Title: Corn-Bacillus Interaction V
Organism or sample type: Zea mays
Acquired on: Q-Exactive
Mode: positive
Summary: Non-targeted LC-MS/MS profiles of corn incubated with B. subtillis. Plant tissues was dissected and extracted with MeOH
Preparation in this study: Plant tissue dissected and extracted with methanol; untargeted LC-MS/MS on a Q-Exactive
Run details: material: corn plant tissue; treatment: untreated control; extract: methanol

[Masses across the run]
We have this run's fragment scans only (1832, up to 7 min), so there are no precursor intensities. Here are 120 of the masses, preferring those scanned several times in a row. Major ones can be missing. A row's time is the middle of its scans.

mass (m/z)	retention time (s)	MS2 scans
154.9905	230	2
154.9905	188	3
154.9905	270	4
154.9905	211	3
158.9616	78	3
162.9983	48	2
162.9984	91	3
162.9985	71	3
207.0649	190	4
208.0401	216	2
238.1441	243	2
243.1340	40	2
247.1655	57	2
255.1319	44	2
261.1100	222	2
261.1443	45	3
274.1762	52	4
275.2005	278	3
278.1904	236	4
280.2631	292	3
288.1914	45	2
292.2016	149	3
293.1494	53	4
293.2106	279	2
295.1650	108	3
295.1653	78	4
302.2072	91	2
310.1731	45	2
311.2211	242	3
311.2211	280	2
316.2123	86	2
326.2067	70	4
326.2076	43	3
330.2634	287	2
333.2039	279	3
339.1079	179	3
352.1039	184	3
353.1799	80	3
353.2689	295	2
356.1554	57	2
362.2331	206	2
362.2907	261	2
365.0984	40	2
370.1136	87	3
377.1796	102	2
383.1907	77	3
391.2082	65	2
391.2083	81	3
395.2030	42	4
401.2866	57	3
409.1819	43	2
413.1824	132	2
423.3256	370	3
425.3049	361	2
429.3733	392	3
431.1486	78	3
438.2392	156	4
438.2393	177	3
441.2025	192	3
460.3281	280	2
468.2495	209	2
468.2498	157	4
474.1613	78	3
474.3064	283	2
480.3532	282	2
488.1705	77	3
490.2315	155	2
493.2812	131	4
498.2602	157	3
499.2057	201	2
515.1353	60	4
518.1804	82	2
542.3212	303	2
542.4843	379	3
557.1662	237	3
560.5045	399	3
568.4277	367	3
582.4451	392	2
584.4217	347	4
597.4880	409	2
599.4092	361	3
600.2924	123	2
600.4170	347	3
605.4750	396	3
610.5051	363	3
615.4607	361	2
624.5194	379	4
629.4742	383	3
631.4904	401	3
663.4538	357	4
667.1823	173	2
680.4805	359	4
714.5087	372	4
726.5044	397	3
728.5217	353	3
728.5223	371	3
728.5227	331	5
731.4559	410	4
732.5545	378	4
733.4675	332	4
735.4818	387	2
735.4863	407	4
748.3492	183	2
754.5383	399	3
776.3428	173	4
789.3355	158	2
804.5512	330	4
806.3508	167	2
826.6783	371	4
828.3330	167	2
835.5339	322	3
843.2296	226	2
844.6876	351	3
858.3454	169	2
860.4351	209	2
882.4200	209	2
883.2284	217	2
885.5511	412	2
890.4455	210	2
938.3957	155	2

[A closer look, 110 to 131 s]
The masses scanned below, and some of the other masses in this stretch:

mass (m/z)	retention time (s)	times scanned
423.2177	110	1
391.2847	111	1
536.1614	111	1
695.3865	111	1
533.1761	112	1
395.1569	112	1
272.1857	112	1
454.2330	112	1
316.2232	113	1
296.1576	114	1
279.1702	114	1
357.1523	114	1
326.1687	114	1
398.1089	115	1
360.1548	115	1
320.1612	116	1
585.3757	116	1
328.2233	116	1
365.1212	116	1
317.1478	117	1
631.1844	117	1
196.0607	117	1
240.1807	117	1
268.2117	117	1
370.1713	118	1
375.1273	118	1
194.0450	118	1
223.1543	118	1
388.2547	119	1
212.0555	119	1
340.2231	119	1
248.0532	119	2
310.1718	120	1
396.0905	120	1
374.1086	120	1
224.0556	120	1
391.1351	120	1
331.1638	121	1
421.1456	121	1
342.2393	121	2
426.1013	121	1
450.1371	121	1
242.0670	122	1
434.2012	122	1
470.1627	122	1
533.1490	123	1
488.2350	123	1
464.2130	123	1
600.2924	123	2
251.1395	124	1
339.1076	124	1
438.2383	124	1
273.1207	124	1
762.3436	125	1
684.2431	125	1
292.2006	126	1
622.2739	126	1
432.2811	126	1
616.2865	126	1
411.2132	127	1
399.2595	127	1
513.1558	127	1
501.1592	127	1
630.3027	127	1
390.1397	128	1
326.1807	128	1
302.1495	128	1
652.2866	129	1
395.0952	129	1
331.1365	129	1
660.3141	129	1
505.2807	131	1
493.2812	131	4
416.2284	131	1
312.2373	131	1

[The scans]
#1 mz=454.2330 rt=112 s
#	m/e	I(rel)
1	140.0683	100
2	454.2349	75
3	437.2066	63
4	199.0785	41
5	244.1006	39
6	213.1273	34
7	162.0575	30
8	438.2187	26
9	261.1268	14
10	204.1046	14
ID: Ion formula probably C25H32N3O5+.

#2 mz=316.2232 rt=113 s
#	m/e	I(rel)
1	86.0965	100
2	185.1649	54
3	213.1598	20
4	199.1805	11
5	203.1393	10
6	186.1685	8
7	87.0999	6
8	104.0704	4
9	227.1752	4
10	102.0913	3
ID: Likely formula C15H29N3O4 ([M+H]+, ion C15H30N3O4+). Likely class: Polypeptides.
Peak assignments: 213.1598 C11H21N2O2+; 203.1393 C9H19N2O3+; 199.1805 C11H23N2O+; 185.1649 C10H21N2O+; 86.0965 C5H12N+

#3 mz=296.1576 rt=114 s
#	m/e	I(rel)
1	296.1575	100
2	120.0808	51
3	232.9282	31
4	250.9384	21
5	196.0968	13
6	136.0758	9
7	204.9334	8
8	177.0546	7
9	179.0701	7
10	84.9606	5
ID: Likely formula C12H23N3O4 ([M+Na]+, ion C12H23N3NaO4+). Likely class: Carboxylic acids and derivatives. Another ion of the same compound would help confirm this.
Peak assignments: 296.1575 precursor; 196.0968 C10H14NO3+; 179.0701 C10H11O3+; 136.0758 C8H10NO+; 120.0808 C8H10N+

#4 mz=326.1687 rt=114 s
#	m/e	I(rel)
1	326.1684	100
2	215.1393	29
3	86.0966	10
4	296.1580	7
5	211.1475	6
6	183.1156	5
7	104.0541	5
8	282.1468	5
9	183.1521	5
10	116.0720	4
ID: Likely formula C13H25N3O5 ([M+Na]+, ion C13H25N3NaO5+). Likely class: Polypeptides. Another ion of the same compound would help confirm this.
Peak assignments: 326.1684 precursor; 296.1580 C12H23N3NaO4+ loss of CH2O; 215.1393 C10H19N2O3+; 86.0966 C5H12N+

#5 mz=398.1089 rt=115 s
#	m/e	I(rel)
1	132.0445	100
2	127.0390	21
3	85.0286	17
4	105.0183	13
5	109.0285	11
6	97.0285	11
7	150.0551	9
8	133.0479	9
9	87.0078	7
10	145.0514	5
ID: Likely formula C17H19NO10 ([M+H]+, ion C17H20NO10+). Likely class: Organooxygen compounds.
Structure candidates for C17H19NO10 [M+H]+, most likely first: O=C(O)CC(=O)OCC1OC(OC2C(O)=Nc3ccccc32)C(O)C(O)C1O (in silico) (18%); none of these (82%)
Peak assignments: 150.0551 C8H8NO2+; 132.0445 C8H6NO+; 127.0390 C6H7O3+; 109.0285 C6H5O2+; 105.0183 C3H5O4+; 97.0285 C5H5O2+; 87.0078 C3H3O3+; 85.0286 C4H5O2+

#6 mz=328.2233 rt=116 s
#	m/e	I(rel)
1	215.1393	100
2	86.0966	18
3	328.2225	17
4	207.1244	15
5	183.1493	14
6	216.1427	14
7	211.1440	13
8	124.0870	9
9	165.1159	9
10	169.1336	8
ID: Likely formula C16H29N3O4 ([M+H]+, ion C16H30N3O4+).
Structure candidates for C16H29N3O4 [M+H]+, most likely first: Ile-Pro-Val, CCC(C)C(N)C(=O)N1CCCC1C(=O)NC(C(=O)O)C(C)C (45%); Leu-Pro-Val, CC(C)CC(N)C(=O)N1CCCC1C(=O)NC(C(=O)O)C(C)C (7%); none of these (48%)
Peak assignments: 328.2225 precursor; 215.1393 C10H19N2O3+; 211.1440 C11H19N2O2+; 207.1244 C12H17NO2+•; 183.1493 C10H19N2O+; 169.1336 C9H17N2O+; 124.0870 C6H10N3+; 86.0966 C5H12N+

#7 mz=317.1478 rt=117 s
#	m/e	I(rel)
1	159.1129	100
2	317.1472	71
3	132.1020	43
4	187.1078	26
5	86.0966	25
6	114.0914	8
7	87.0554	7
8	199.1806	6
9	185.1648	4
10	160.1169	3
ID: Likely formula C15H22N2O4 ([M+Na]+, ion C15H22N2NaO4+). Likely class: Carboxylic acids and derivatives. Another ion of the same compound would help confirm this.
Peak assignments: 317.1472 precursor; 187.1078 C8H15N2O3+; 159.1129 C7H15N2O2+; 132.1020 C6H14NO2+; 114.0914 C6H12NO+; 87.0554 C3H7N2O+; 86.0966 C5H12N+

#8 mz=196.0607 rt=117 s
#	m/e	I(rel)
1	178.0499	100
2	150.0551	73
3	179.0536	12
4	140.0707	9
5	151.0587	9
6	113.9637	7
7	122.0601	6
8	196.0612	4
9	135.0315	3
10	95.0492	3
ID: Composition C9H10NO4+; not identified further.
Peak assignments: 196.0612 precursor; 178.0499 C9H8NO3+ loss of H2O; 150.0551 C8H8NO2+ loss of CH2O2; 140.0707 C7H10NO2+ loss of C2O2; 122.0601 C7H8NO+ loss of C2H2O3

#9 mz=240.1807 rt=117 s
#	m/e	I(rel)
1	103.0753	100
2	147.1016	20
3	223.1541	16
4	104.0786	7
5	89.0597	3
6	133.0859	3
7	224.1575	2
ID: Tetraglyme, COCCOCCOCCOCCOC; C10H22O5, [M+NH4]+. No standard was run. Likely class: Organooxygen compounds.
Structure candidates for C10H22O5 [M+NH4]+, most likely first: Tetraglyme, COCCOCCOCCOCCOC (97%); none of these (3%)
Peak assignments: 223.1541 C10H23O5+ loss of NH3; 147.1016 C7H15O3+ from *CCOCCOCCOC; 103.0753 C5H11O2+ from *CCOCCOC

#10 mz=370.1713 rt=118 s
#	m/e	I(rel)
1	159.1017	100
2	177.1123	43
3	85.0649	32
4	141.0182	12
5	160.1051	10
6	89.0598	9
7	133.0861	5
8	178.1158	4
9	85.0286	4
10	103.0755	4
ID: Likely formula C14H24O10 ([M+NH4]+, ion C14H28NO10+).
Peak assignments: 177.1123 C8H17O4+; 159.1017 C8H15O3+; 141.0182 C6H5O4+; 133.0861 C6H13O3+; 89.0598 C4H9O2+; 85.0649 C5H9O+; 85.0286 C4H5O2+

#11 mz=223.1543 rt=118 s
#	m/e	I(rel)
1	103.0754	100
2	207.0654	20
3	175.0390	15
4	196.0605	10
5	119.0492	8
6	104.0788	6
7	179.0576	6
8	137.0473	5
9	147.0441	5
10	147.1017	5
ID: Appears at about the same time as scan 9, and together they fit one molecule, C10H22O5, as [M+NH4]+ there and [M+H]+ here. Likely Tetraglyme, COCCOCCOCCOCCOC (C10H22O5, [M+H]+). Likely class: Organooxygen compounds.
Structure candidates for C10H22O5 [M+H]+, most likely first: Tetraglyme, COCCOCCOCCOCCOC (71%); none of these (29%)
Peak assignments: 147.1017 C7H15O3+ from *CCOCCOCCOC; 103.0754 C5H11O2+ from *CCOCCOC

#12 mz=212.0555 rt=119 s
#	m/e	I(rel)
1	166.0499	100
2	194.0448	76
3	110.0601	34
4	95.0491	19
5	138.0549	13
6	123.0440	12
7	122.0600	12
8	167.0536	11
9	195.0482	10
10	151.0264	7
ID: Composition C9H10NO5+; not identified further. Likely class: Benzoxazines.
Peak assignments: 194.0448 C9H8NO4+ loss of H2O; 166.0499 C8H8NO3+ loss of CH2O2; 138.0549 C7H8NO2+ loss of C2H2O3; 123.0440 C7H7O2+ loss of C2H3NO3; 122.0600 C7H8NO+ loss of C2H2O4; 110.0601 C6H8NO+; 95.0491 C6H7O+

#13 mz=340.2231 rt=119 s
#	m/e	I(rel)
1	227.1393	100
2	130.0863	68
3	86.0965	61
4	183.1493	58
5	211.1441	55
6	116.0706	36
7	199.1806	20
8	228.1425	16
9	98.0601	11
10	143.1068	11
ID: Likely formula C17H29N3O4 ([M+H]+, ion C17H30N3O4+).
Structure candidates for C17H29N3O4 [M+H]+, most likely first: COC(=O)C1CCCN1C(=O)C1CCCN1C(=O)C(N)CC(C)C (in silico) (11%); none of these (89%)
Peak assignments: 227.1393 C11H19N2O3+; 211.1441 C11H19N2O2+; 199.1806 C11H23N2O+; 183.1493 C10H19N2O+; 143.1068 C8H15O2+; 130.0863 C6H12NO2+; 116.0706 C5H10NO2+; 98.0601 C5H8NO+; 86.0965 C5H12N+

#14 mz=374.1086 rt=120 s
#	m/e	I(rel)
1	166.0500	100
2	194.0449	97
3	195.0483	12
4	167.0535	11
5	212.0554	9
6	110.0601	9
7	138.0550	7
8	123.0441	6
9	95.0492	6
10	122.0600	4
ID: Level 3: C15H19NO10 | [M+H]+ | DIMBOA + O-Hex or isomer | COc1ccc2c(c1)OC(OC1OC(CO)C(O)C(O)C1O)C(=O)N2O. Belongs to Organooxygen compounds.
Peak assignments: 212.0554 C9H10NO5+; 194.0449 C9H8NO4+; 166.0500 C8H8NO3+; 138.0550 C7H8NO2+; 122.0600 C7H8NO+; 110.0601 C6H8NO+; 95.0492 C6H7O+

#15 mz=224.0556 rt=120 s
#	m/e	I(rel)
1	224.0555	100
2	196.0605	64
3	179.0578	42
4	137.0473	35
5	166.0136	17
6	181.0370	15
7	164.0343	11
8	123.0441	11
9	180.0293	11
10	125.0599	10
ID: Composition C10H10NO5+; not identified further.
Peak assignments: 224.0555 precursor; 196.0605 C9H10NO4+ loss of CO; 181.0370 C8H7NO4+•; 180.0293 C8H6NO4+ loss of C2H4O; 179.0578 C9H9NO3+•; 166.0136 C7H4NO4+ loss of C3H6O; 164.0343 C8H6NO3+ loss of C2H4O2; 137.0473 C7H7NO2+•; 125.0599 C7H9O2+ loss of C3HNO3; 123.0441 C7H7O2+

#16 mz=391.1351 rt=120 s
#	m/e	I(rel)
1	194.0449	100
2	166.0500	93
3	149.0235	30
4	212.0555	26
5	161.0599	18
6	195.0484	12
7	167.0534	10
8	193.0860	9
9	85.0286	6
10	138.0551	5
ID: Elutes with scan 14, and the two masses fit one molecule, C15H19NO10, as [M+H]+ there and [M+NH4]+ here. Likely DIMBOA + O-Hex, COc1ccc2c(c1)OC(OC1OC(CO)C(O)C(O)C1O)C(=O)N2O or a close isomer (C15H19NO10, [M+NH4]+). Likely class: Organooxygen compounds.
Peak assignments: 212.0555 C9H10NO5+; 194.0449 C9H8NO4+; 193.0860 C11H13O3+; 166.0500 C8H8NO3+; 161.0599 C10H9O2+; 149.0235 C8H5O3+; 138.0551 C7H8NO2+; 85.0286 C4H5O2+

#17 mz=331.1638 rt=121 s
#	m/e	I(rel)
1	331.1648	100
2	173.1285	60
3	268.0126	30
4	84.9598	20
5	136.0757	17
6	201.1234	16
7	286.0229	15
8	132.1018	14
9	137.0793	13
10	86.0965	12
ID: Ion formula probably C16H24N2NaO4+. Another ion of the same compound would help confirm this.
Peak assignments: 331.1648 precursor; 201.1234 C9H17N2O3+; 173.1285 C8H17N2O2+; 136.0757 C8H10NO+; 132.1018 C6H14NO2+; 86.0965 C5H12N+

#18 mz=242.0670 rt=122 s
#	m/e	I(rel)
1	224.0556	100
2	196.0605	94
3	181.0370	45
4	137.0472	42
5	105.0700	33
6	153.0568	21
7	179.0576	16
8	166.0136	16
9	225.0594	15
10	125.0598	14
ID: Likely formula C10H11NO6 ([M+H]+, ion C10H12NO6+).
Structure candidates for C10H11NO6 [M+H]+, most likely first: 2,4-Dihydroxy-7,8-dimethoxy-2H-1,4-benzoxazin-3(4H)-one, COc1ccc2c(c1OC)OC(O)C(=O)N2O (15%); 2,4-Dihydroxy-6,7-dimethoxy-2H-1,4-benzoxazin-3(4H)-one, COc1cc2c(cc1OC)N(O)C(=O)C(O)O2 (8%); COc1cc(CC(=O)O)c([N+](=O)[O-])cc1OC (4%); none of these (73%)
Peak assignments: 224.0556 C10H10NO5+ loss of H2O; 196.0605 C9H10NO4+ loss of CH2O2; 181.0370 C8H7NO4+•; 179.0576 C9H9NO3+•; 166.0136 C7H4NO4+ loss of C3H8O2; 137.0472 C7H7NO2+•; 125.0598 C7H9O2+; 105.0700 C8H9+

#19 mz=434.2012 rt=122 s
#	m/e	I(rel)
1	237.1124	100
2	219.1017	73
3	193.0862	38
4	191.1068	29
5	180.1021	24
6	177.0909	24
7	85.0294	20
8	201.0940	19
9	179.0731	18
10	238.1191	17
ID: Composition C19H32NO10+; not identified further.
Peak assignments: 238.1191 C13H18O4+•; 237.1124 C13H17O4+; 219.1017 C13H15O3+; 193.0862 C11H13O3+; 191.1068 C12H15O2+; 180.1021 C10H14NO2+; 179.0731 C13H9N+•; 177.0909 C11H13O2+; 85.0294 C4H5O2+

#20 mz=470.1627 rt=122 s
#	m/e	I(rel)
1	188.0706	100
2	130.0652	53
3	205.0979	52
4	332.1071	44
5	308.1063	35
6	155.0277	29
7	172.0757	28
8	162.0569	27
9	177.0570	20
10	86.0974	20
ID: Fragments with one fitting formula: 130.0652 C9H8N+, 86.0974 C5H12N+. Possible markers: 130.0652 (indole methylene), 86.0974 (leucine or isoleucine immonium).

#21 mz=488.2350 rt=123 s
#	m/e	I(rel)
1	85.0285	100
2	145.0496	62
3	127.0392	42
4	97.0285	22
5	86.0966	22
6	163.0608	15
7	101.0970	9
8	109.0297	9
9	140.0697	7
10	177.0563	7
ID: Composition C19H38NO13+; not identified further. Likely class: Fatty Acyls.
Peak assignments: 163.0608 C6H11O5+; 145.0496 C6H9O4+; 127.0392 C6H7O3+; 101.0970 C6H13O+; 97.0285 C5H5O2+; 85.0285 C4H5O2+

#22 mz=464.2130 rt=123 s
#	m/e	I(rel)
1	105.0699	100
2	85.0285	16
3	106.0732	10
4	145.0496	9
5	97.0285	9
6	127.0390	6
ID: Likely formula C20H30O11 ([M+NH4]+, ion C20H34NO11+). Likely class: Organooxygen compounds.
Structure candidates for C20H30O11 [M+NH4]+, most likely first: CC(OC1OC(COC2OC(CO)C(O)C(O)C2O)C(O)C(O)C1O)c1ccccc1 (10%); none of these (90%)
Peak assignments: 145.0496 C6H9O4+; 127.0390 C6H7O3+; 105.0699 C8H9+; 97.0285 C5H5O2+; 85.0285 C4H5O2+

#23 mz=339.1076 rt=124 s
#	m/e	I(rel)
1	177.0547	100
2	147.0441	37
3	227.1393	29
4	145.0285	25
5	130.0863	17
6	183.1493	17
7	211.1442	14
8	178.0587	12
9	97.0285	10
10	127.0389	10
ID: Composition C16H19O8+; not identified further.
Peak assignments: 177.0547 C10H9O3+; 147.0441 C9H7O2+; 145.0285 C9H5O2+; 127.0389 C6H7O3+; 97.0285 C5H5O2+

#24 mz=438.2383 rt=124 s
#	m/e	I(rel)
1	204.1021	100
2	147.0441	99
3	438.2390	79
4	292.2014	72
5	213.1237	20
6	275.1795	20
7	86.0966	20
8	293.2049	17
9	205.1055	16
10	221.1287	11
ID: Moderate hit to Dicoumaroyl Spermidine, O=C(C=Cc1ccc(O)cc1)NCCCCNCCCNC(=O)C=Cc1ccc(O)cc1; C25H31N3O4 as [M+H]+. The formula is firmer than the structure. (Benzene and substituted derivatives).
Peak assignments: 438.2390 precursor; 292.2014 C16H26N3O2+; 275.1795 C21H23+; 221.1287 C12H17N2O2+; 204.1021 C12H14NO2+; 147.0441 C9H7O2+

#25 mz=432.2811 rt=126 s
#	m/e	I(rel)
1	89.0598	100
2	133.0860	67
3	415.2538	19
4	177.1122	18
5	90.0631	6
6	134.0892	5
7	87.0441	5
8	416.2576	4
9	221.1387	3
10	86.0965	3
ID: Likely Nonaethylene glycol, OCCOCCOCCOCCOCCOCCOCCOCCOCCO (C18H38O10, [M+NH4]+). Likely class: Organooxygen compounds.
Structure candidates for C18H38O10 [M+NH4]+, most likely first: Nonaethylene glycol, OCCOCCOCCOCCOCCOCCOCCOCCOCCO (87%); none of these (13%)
Peak assignments: 415.2538 C18H39O10+ loss of NH3; 177.1122 C8H17O4+ from *CCOCCOCCOCCO; 133.0860 C6H13O3+ from *CCOCCOCCO; 89.0598 C4H9O2+ from *CCOCCO; 87.0441 C4H7O2+

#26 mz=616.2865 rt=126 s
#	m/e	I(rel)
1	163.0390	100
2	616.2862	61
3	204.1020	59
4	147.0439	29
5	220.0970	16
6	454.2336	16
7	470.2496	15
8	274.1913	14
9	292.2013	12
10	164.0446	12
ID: Likely formula C31H41N3O10 ([M+H]+, ion C31H42N3O10+).
Peak assignments: 616.2862 precursor; 470.2496 C22H36N3O8+; 454.2336 C25H32N3O5+; 292.2013 C16H26N3O2+; 274.1913 C16H24N3O+; 220.0970 C12H14NO3+; 204.1020 C12H14NO2+; 163.0390 C9H7O3+; 147.0439 C9H7O2+

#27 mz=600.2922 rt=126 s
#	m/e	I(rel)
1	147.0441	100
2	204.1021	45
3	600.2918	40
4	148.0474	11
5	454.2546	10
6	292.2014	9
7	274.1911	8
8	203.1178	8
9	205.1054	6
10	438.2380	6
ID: Level 3: related to the [M+H]+ ion of Dicoumaroyl Spermidine, O=C(C=Cc1ccc(O)cc1)NCCCCNCCCNC(=O)C=Cc1ccc(O)cc1, with +C6H10O5 (+162.0528 Da). Formula C31H41N3O9, [M+H]+. Treat the relationship as a lead only.
Peak assignments: 600.2918 precursor; 454.2546 C22H36N3O7+; 438.2380 C25H32N3O4+; 292.2014 C16H26N3O2+; 274.1911 C16H24N3O+; 204.1021 C12H14NO2+; 203.1178 C12H15N2O+; 147.0441 C9H7O2+

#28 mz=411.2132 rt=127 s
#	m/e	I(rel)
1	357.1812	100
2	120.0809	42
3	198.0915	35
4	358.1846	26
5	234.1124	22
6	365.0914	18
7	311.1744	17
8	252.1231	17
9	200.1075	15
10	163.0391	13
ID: Likely formula C20H30N2O7 ([M+H]+, ion C20H31N2O7+). Likely class: Carboxylic acids and derivatives.
Peak assignments: 357.1812 C20H25N2O4+ loss of 3 H2O; 311.1744 C19H23N2O2+; 252.1231 C13H18NO4+; 234.1124 C13H16NO3+; 200.1075 C13H14NO+; 198.0915 C13H12NO+; 163.0391 C9H7O3+; 120.0809 C8H10N+

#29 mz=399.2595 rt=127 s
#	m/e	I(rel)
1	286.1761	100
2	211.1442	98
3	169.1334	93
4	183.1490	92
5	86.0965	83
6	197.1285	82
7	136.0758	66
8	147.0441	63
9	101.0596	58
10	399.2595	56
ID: Likely formula C19H34N4O5 ([M+H]+, ion C19H35N4O5+). Likely class: Polypeptides.
Structure candidates for C19H34N4O5 [M+H]+, most likely first: CCC(C)C(N)C(=O)N1CCCC1C(=O)NC(C(=O)NC(C)C(=O)O)C(C)C (in silico) (7%); CC(C)CC(N)C(=O)N1CCCC1C(=O)NC(C(=O)NC(C)C(=O)O)C(C)C (in silico) (6%); none of these (87%)
Peak assignments: 399.2595 precursor; 286.1761 C13H24N3O4+; 211.1442 C11H19N2O2+; 197.1285 C10H17N2O2+; 183.1490 C10H19N2O+; 169.1334 C9H17N2O+; 147.0441 C9H7O2+; 136.0758 C8H10NO+; 101.0596 C5H9O2+; 86.0965 C5H12N+

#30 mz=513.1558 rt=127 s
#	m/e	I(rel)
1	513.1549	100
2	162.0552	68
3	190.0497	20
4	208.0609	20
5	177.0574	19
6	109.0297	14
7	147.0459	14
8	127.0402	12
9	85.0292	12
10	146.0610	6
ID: Fragments with one fitting formula: 85.0292 C4H5O2+.

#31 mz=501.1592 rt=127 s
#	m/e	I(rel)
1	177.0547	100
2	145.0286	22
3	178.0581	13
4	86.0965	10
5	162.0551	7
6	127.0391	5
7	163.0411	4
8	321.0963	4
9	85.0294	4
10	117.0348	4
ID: Mass differences fit C12H20O10 to 177.0547. Fragments with one fitting formula: 86.0965 C5H12N+.

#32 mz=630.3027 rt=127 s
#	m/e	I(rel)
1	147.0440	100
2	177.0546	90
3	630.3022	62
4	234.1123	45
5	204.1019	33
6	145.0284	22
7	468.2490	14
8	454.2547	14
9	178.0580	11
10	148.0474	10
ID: Likely formula C32H43N3O10 ([M+H]+, ion C32H44N3O10+). Likely class: Cinnamic acids and derivatives.
Peak assignments: 630.3022 precursor; 468.2490 C26H34N3O5+; 454.2547 C22H36N3O7+; 234.1123 C13H16NO3+; 204.1019 C12H14NO2+; 177.0546 C10H9O3+; 147.0440 C9H7O2+; 145.0284 C9H5O2+

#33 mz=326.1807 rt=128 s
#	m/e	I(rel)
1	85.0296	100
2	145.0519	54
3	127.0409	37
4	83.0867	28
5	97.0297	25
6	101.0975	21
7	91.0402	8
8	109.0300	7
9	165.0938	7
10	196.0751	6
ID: Composition C13H28NO8+; not identified further. Another ion of the same compound would help confirm this.

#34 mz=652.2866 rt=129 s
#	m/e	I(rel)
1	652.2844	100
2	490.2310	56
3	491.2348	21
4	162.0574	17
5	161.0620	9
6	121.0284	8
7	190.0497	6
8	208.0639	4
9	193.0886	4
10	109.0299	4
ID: Elutes with scan 32, and the two masses fit one molecule, C32H43N3O10, as [M+H]+ there and [M+Na]+ here. That would make the ion C32H43N3NaO10+.
Peak assignments: 652.2844 precursor; 490.2310 C26H33N3NaO5+; 190.0497 C10H8NO3+; 121.0284 C7H5O2+

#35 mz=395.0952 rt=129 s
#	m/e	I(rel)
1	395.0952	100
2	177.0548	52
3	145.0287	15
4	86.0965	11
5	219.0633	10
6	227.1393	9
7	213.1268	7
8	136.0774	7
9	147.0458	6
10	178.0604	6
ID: Mass differences fit C6H8O6 to 219.0633. Fragments with one fitting formula: 86.0965 C5H12N+. Possible markers: 86.0965 (leucine or isoleucine immonium).

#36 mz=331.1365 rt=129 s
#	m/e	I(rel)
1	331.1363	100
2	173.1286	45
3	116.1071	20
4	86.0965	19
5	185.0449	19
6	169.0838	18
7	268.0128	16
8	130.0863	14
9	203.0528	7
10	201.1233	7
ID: Mass differences fit C6H10O5 to 169.0838. Fragments with one fitting formula: 86.0965 C5H12N+. Possible markers: 86.0965 (leucine or isoleucine immonium).

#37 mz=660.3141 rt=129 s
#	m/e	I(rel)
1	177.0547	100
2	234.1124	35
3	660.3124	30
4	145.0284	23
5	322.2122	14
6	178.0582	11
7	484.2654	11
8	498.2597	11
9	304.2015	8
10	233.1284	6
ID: Likely formula C33H45N3O11 ([M+H]+, ion C33H46N3O11+).
Structure candidates for C33H45N3O11 [M+H]+, most likely first: COc1cc(C=CC(=O)NCCCNCCCCNC(=O)C=Cc2ccc(OC3OC(CO)C(O)C(O)C3O)c(OC)c2)ccc1O (in silico) (6%); COc1cc(C=CC(=O)NCCCCNCCCNC(=O)C=Cc2ccc(OC3OC(CO)C(O)C(O)C3O)c(OC)c2)ccc1O (in silico) (4%); none of these (90%)
Peak assignments: 660.3124 precursor; 498.2597 C27H36N3O6+; 484.2654 C23H38N3O8+; 322.2122 C17H28N3O3+; 304.2015 C17H26N3O2+; 234.1124 C13H16NO3+; 233.1284 C13H17N2O2+; 177.0547 C10H9O3+; 145.0284 C9H5O2+

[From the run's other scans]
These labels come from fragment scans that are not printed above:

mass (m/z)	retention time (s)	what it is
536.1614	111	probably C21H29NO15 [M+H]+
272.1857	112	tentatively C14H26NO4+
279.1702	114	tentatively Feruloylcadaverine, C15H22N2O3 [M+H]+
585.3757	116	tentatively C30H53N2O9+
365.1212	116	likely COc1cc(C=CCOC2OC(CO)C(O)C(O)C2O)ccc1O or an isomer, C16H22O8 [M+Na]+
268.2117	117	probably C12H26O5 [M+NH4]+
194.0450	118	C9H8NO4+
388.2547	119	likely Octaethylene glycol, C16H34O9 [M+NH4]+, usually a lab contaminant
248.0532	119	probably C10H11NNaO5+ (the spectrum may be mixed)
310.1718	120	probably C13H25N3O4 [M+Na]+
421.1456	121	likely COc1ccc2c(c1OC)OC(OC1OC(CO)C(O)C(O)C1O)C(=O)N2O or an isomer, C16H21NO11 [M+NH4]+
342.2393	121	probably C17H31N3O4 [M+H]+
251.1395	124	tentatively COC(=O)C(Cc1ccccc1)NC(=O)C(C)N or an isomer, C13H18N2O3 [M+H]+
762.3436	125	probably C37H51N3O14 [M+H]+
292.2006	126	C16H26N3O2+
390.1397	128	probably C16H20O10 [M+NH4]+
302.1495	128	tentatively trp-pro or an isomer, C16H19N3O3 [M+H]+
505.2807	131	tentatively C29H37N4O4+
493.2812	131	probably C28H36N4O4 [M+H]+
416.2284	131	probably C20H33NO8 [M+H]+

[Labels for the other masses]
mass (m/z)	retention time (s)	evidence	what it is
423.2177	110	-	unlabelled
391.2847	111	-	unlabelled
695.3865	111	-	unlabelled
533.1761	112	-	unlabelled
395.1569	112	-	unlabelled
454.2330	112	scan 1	tentatively C25H32N3O5+
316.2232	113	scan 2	probably C15H29N3O4 [M+H]+
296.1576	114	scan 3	probably C12H23N3O4 [M+Na]+
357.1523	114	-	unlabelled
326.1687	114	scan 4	probably C13H25N3O5 [M+Na]+
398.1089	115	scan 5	probably C17H19NO10 [M+H]+
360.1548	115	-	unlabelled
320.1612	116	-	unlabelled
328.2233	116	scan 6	probably C16H29N3O4 [M+H]+
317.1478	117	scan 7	probably C15H22N2O4 [M+Na]+
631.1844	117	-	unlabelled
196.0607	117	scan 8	C9H10NO4+
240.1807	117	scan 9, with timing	probably [M+NH4]+ of the molecule that gives 223.1543 (likely Tetraglyme), usually a lab contaminant
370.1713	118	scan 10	probably C14H24O10 [M+NH4]+
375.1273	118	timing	probably [M+Na]+ of the molecule that gives 370.1713 (C14H24O10)
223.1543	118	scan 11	likely Tetraglyme, C10H22O5 [M+H]+, usually a lab contaminant
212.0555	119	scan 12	C9H10NO5+
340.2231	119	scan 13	probably C17H29N3O4 [M+H]+
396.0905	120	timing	probably [M+Na]+ of the molecule that gives 391.1351 (likely DIMBOA + O-Hex or an isomer)
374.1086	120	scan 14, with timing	probably [M+H]+ of the molecule that gives 391.1351 (likely DIMBOA + O-Hex or an isomer)
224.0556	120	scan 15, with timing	probably [M+H-H2O]+ of the molecule that gives 242.0670 (C10H11NO6)
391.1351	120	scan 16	likely DIMBOA + O-Hex or an isomer, C15H19NO10 [M+NH4]+
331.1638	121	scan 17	tentatively C16H24N2NaO4+
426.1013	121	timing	probably [M+Na]+ of the molecule that gives 421.1456 (C16H21NO11)
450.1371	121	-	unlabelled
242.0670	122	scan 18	probably C10H11NO6 [M+H]+
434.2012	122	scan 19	C19H32NO10+
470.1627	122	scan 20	unlabelled
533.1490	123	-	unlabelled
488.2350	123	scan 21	C19H38NO13+
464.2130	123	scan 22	probably C20H30O11 [M+NH4]+
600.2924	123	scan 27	probably C31H41N3O9 [M+H]+
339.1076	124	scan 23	C16H19O8+
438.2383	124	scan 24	tentatively Dicoumaroyl Spermidine or an isomer, C25H31N3O4 [M+H]+
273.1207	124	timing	probably [M+Na]+ of the molecule that gives 251.1395 (tentatively COC(=O)C(Cc1ccccc1)NC(=O)C(C)N or an isomer)
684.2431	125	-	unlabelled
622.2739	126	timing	probably [M+Na]+ of the molecule that gives 600.2924 (C31H41N3O9)
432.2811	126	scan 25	likely Nonaethylene glycol, C18H38O10 [M+NH4]+, usually a lab contaminant
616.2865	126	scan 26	probably C31H41N3O10 [M+H]+
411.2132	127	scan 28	probably C20H30N2O7 [M+H]+
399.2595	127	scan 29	probably C19H34N4O5 [M+H]+
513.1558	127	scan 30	unlabelled
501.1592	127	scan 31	unlabelled
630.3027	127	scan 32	probably C32H43N3O10 [M+H]+
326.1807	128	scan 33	probably C13H28NO8+
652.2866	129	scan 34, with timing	probably [M+Na]+ of the molecule that gives 630.3027 (C32H43N3O10)
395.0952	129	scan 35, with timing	probably [M+Na]+ of the molecule that gives 390.1397 (C16H20O10)
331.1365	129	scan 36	unlabelled
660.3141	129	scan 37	probably C33H45N3O11 [M+H]+
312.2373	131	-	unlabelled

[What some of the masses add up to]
- At 118 s, 2 masses probably come from one molecule, C14H24O10: 370.1713 [M+NH4]+ and 375.1273 [M+Na]+.
- At 118 s, 2 masses probably come from one molecule, likely Tetraglyme (C10H22O5), usually a lab contaminant: 223.1543 [M+H]+ and 240.1807 [M+NH4]+.
- At 120 s, 3 masses probably come from one molecule, likely DIMBOA + O-Hex or an isomer (C15H19NO10): 391.1351 [M+NH4]+, 374.1086 [M+H]+ and 396.0905 [M+Na]+.
- At 121 s, 2 masses probably come from one molecule, likely COc1ccc2c(c1OC)OC(OC1OC(CO)C(O)C(O)C1O)C(=O)N2O or an isomer (C16H21NO11): 421.1456 [M+NH4]+ and 426.1013 [M+Na]+.
- At 122 s, 2 masses probably come from one molecule, C10H11NO6: 242.0670 [M+H]+ and 224.0556 [M+H-H2O]+.
- At 123 s, 2 masses probably come from one molecule, C31H41N3O9: 600.2924 [M+H]+ and 622.2739 [M+Na]+.
- At 124 s, 2 masses probably come from one molecule, tentatively COC(=O)C(Cc1ccccc1)NC(=O)C(C)N or an isomer (C13H18N2O3): 251.1395 [M+H]+ and 273.1207 [M+Na]+.
- At 127 s, 2 masses probably come from one molecule, C32H43N3O10: 630.3027 [M+H]+ and 652.2866 [M+Na]+.
- At 128 s, 2 masses probably come from one molecule, C16H20O10: 390.1397 [M+NH4]+ and 395.0952 [M+Na]+.